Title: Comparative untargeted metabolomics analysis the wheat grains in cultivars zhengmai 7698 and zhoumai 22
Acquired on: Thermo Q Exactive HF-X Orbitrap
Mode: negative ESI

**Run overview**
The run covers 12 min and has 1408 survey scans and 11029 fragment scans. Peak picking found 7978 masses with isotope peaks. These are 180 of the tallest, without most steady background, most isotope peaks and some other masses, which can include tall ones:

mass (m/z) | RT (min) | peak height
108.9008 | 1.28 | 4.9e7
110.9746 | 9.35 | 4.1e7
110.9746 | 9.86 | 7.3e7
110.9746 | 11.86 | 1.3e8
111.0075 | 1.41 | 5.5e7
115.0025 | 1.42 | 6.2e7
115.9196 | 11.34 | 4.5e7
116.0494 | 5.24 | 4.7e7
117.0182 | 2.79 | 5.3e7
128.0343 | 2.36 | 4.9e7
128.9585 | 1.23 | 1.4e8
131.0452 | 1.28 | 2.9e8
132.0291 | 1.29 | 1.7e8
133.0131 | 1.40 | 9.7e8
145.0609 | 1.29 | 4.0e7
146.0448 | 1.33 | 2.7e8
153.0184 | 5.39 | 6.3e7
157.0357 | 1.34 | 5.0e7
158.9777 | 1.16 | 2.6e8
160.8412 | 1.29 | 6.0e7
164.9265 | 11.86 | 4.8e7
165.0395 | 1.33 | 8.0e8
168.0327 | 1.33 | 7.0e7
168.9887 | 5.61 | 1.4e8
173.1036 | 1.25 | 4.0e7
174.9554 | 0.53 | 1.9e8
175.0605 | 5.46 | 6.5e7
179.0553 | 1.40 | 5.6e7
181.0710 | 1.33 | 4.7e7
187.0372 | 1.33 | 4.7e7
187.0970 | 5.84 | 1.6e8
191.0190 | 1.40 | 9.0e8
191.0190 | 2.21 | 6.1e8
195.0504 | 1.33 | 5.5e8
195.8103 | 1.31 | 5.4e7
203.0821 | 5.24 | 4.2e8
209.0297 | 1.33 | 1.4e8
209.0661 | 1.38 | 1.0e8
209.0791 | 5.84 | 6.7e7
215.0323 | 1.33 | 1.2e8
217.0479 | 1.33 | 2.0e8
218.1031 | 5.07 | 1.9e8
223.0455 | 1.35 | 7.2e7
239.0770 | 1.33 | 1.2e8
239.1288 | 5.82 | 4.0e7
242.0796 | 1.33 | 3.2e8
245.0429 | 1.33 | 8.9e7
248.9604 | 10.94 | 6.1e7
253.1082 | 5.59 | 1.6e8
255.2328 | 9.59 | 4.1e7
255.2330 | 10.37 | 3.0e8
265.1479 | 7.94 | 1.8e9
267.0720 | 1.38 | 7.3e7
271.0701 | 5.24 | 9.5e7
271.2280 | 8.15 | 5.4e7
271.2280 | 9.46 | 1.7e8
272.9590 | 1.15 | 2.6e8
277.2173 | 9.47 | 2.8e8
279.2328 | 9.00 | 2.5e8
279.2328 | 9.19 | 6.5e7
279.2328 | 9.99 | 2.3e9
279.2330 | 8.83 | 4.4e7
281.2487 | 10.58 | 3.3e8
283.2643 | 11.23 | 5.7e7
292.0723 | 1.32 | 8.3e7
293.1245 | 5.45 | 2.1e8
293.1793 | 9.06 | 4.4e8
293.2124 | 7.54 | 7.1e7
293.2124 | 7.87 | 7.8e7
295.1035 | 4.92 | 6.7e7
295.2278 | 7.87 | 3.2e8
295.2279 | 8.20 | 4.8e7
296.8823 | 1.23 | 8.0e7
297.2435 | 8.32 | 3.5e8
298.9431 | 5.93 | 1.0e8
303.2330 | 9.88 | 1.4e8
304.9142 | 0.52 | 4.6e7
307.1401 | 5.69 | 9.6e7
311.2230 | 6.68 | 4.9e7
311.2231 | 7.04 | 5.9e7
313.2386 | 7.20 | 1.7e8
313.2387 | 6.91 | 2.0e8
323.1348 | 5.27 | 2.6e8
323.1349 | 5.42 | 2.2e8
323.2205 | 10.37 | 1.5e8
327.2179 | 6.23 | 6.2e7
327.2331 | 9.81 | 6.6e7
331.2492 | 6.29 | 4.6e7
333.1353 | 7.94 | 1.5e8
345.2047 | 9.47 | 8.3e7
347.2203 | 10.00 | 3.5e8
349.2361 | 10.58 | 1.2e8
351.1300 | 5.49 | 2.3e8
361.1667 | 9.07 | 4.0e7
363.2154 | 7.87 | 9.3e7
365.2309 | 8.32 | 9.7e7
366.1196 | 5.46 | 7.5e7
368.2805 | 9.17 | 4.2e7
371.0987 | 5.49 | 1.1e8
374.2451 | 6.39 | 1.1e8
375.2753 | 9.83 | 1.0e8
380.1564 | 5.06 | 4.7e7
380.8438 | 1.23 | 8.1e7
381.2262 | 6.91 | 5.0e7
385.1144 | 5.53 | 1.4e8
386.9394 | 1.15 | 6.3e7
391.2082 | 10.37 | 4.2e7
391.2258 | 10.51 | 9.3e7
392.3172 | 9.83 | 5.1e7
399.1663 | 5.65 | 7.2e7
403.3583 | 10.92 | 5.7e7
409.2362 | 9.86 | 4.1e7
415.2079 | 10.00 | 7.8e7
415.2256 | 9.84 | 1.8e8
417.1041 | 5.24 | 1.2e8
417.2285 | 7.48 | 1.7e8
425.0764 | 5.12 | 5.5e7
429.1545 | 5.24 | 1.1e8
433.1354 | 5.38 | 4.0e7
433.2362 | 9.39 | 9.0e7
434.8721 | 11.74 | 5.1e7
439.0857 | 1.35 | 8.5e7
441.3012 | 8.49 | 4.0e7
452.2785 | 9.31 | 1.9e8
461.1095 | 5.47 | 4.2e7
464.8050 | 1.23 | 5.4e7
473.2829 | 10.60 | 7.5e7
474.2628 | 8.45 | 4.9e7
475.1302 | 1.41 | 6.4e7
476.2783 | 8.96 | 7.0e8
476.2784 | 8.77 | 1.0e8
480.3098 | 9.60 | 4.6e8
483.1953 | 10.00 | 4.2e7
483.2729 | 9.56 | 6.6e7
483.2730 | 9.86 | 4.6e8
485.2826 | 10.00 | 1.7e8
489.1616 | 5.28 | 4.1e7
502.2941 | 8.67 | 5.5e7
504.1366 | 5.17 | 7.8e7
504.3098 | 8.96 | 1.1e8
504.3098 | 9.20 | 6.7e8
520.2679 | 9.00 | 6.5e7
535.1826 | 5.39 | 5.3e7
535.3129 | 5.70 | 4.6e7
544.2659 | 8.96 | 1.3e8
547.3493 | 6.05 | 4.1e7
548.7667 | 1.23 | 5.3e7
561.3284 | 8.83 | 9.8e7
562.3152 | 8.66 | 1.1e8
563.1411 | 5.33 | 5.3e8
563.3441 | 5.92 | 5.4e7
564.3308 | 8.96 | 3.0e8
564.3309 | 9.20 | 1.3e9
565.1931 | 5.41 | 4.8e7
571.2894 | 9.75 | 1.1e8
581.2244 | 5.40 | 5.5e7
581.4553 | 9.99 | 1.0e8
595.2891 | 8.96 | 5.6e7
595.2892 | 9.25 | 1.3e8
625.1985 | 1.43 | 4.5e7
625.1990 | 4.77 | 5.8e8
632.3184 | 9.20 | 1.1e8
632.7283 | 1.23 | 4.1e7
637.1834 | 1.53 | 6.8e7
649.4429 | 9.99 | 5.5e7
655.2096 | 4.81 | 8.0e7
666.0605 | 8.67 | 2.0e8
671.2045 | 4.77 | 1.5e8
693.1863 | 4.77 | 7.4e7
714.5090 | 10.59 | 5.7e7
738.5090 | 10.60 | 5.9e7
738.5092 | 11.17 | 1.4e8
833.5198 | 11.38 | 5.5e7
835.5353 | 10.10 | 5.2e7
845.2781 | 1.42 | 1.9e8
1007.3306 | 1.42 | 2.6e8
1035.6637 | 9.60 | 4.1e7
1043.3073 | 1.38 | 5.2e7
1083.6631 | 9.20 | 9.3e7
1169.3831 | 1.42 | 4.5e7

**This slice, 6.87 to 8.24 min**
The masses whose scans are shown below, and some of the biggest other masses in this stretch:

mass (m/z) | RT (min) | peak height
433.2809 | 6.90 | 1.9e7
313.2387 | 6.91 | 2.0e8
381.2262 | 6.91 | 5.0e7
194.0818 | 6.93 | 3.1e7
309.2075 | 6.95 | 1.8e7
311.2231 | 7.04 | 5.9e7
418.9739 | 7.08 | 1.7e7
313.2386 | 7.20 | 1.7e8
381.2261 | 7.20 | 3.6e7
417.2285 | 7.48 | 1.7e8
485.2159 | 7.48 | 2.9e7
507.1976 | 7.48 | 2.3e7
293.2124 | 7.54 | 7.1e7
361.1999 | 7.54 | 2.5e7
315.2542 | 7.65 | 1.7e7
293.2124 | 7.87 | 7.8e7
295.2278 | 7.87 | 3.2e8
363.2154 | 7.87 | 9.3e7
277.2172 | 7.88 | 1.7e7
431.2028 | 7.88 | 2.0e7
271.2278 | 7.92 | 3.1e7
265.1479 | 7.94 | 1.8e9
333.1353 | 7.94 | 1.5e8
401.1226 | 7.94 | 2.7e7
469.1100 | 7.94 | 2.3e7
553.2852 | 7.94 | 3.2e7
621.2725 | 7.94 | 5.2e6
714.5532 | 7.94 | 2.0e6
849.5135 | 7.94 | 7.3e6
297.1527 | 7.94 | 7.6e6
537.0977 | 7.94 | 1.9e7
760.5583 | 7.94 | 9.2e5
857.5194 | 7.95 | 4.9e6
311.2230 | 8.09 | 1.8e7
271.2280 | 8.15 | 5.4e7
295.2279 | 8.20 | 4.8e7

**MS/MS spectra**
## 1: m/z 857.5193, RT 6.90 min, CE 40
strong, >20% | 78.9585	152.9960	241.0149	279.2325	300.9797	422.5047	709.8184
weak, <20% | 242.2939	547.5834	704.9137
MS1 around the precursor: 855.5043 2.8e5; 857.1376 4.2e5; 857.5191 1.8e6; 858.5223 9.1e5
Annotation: Tentative composition C45H78O13P-.

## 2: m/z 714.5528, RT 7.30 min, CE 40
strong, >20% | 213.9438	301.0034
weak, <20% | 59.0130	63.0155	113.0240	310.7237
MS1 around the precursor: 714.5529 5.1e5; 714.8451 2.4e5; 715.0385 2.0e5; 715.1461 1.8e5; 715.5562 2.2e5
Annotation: Tentative composition C40H76NO9-. Much of the strong signal is not assigned to this ion. The spectrum may be mixed.

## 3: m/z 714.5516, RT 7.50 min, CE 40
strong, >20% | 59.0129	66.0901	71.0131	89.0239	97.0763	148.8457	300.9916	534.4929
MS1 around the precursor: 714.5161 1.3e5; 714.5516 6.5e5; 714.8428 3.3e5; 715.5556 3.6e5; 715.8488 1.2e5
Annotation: Ion formula C40H76NO9-; adduct and structure open. This scan alone may not settle the call.

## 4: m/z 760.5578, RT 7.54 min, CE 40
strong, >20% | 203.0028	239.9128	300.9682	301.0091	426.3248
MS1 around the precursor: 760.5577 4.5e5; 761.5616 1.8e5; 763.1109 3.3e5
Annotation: Tentative composition C41H78NO11-. Another ion of the same compound would help confirm this.

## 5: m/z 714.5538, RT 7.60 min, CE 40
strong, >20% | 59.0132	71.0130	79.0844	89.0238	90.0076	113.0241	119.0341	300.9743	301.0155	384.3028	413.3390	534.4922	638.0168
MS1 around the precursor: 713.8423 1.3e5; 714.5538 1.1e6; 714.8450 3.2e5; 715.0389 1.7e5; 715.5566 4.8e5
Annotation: Ion formula C40H76NO9-; adduct and structure open. This scan alone may not settle the call.

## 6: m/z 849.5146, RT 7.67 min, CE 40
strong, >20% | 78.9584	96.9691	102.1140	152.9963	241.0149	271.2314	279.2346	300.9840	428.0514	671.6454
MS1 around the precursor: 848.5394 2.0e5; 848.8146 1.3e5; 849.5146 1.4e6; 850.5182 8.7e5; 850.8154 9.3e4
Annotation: A weak lead: PI 34:2;O, C43H79O14P, [M-H]-.

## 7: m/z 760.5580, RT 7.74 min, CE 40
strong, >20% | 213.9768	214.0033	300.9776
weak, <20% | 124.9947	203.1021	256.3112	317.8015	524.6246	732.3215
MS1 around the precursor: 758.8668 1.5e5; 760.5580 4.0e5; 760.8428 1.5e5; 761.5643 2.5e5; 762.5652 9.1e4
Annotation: Tentative composition C41H78NO11-. Another ion of the same compound would help confirm this.

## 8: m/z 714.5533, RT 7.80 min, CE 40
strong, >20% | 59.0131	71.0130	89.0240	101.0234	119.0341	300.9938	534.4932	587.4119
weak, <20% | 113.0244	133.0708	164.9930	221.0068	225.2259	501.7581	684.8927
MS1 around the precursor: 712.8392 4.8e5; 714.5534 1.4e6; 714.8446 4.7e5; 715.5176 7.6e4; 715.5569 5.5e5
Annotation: Ion C40H76NO9-, likely [M-H]- of C40H77NO9; structure open.
Assigned peaks: 59.0131: C2H3O2- | 71.0130: C3H3O2- | 89.0240: C3H5O3- | 101.0234: C4H5O3- | 113.0244: C5H5O3- | 119.0341: C4H7O4- | 587.4119: C32H59O9-

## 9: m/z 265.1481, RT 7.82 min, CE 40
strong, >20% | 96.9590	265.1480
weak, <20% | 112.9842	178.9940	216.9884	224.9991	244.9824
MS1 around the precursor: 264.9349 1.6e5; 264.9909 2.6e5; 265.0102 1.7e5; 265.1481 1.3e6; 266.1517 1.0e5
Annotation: Ranked ion formulas (unconfirmed): C12H25O4S-, score 0.26. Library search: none.

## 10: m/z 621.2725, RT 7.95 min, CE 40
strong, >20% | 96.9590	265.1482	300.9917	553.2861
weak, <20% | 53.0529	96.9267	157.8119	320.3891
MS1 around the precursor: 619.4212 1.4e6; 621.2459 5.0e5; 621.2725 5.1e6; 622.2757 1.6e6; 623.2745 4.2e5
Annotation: Ranked ion formulas (unconfirmed): C26H46N4O9PS-, score 0.51. The first would be C26H47N4O9PS as [M-H]-. Under C26H46N4O9PS-: fragments: 300.9917 C11H10O6PS-, 96.9590 HO4S-. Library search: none.

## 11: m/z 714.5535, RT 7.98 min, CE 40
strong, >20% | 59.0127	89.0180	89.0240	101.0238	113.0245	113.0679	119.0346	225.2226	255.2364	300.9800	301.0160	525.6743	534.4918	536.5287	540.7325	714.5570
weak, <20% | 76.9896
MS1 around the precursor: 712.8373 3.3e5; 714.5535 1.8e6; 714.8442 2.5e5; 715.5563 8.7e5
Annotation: Probably HexCer 34:1;O3, C40H77NO9, as [M-H]-.

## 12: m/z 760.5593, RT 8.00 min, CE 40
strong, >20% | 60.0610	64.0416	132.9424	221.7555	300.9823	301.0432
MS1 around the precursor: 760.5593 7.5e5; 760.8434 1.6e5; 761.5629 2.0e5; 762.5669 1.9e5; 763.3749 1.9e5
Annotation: Comes out with scan 11, and the two masses fit one molecule, C40H77NO9, as [M-H]- there and [M+HCOO]- here. The ion is then C41H78NO11-.

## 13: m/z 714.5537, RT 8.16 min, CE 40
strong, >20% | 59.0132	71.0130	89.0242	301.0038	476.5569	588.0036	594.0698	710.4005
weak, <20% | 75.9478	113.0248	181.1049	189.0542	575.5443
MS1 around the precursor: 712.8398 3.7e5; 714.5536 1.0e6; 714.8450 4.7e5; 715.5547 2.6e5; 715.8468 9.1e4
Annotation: Tentative composition C40H76NO9-.

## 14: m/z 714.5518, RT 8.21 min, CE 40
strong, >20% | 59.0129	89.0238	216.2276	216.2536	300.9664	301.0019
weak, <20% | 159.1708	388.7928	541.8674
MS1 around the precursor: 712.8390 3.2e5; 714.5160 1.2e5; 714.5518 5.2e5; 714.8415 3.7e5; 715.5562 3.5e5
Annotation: Tentative composition C40H76NO9-. This scan alone may not settle the call. Much of the strong signal is not assigned to this ion.

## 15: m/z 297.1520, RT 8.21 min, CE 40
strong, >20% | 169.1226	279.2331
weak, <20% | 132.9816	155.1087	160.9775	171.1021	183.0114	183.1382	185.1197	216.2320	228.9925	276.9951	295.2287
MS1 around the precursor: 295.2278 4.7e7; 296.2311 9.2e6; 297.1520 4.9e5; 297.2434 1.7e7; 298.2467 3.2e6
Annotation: Ion formula C16H25O3S-; adduct and structure open. This scan alone may not settle the call. The spectrum may be mixed.

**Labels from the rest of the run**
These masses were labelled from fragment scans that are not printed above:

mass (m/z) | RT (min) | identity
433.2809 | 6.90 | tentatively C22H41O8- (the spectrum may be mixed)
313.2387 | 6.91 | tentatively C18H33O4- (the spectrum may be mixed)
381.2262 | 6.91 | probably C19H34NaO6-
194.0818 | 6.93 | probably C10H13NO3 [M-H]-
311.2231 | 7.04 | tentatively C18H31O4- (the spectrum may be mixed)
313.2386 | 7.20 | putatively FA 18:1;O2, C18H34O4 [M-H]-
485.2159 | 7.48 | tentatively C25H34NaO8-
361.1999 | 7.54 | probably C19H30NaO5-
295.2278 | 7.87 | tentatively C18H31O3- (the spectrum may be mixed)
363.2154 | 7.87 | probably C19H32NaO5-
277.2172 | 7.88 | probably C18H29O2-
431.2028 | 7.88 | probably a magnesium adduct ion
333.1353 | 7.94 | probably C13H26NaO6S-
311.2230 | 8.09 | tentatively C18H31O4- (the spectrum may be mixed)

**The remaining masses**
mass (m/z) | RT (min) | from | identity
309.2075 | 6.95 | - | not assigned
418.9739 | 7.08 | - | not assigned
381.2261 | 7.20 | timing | probably [M-H+HCOONa]- of the molecule that gives 313.2386 (putatively FA 18:1;O2)
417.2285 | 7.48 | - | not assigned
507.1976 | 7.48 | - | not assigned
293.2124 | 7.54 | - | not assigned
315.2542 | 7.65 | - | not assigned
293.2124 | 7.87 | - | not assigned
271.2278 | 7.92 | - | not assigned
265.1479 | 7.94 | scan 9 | not assigned
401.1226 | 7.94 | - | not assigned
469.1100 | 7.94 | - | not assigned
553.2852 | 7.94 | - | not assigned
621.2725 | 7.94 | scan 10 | not assigned
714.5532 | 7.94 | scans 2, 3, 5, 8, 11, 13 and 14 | likely HexCer 34:1;O3, C40H77NO9 [M-H]-
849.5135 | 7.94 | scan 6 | tentatively PI 34:2;O, C43H79O14P [M-H]-
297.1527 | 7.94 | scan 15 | probably C16H25O3S- (the spectrum may be mixed)
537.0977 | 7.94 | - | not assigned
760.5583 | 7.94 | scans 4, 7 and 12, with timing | probably [M+HCOO]- of the molecule that gives 714.5532 (likely HexCer 34:1;O3)
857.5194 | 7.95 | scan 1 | tentatively C45H78O13P-
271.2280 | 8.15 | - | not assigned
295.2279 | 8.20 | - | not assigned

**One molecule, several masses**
- At 7.20 min, 2 masses probably come from one molecule, putatively FA 18:1;O2 (C18H34O4): 313.2386 [M-H]- and 381.2261 [M-H+HCOONa]-.
- At 7.94 min, 2 masses probably come from one molecule, likely HexCer 34:1;O3 (C40H77NO9): 714.5532 [M-H]- and 760.5583 [M+HCOO]-.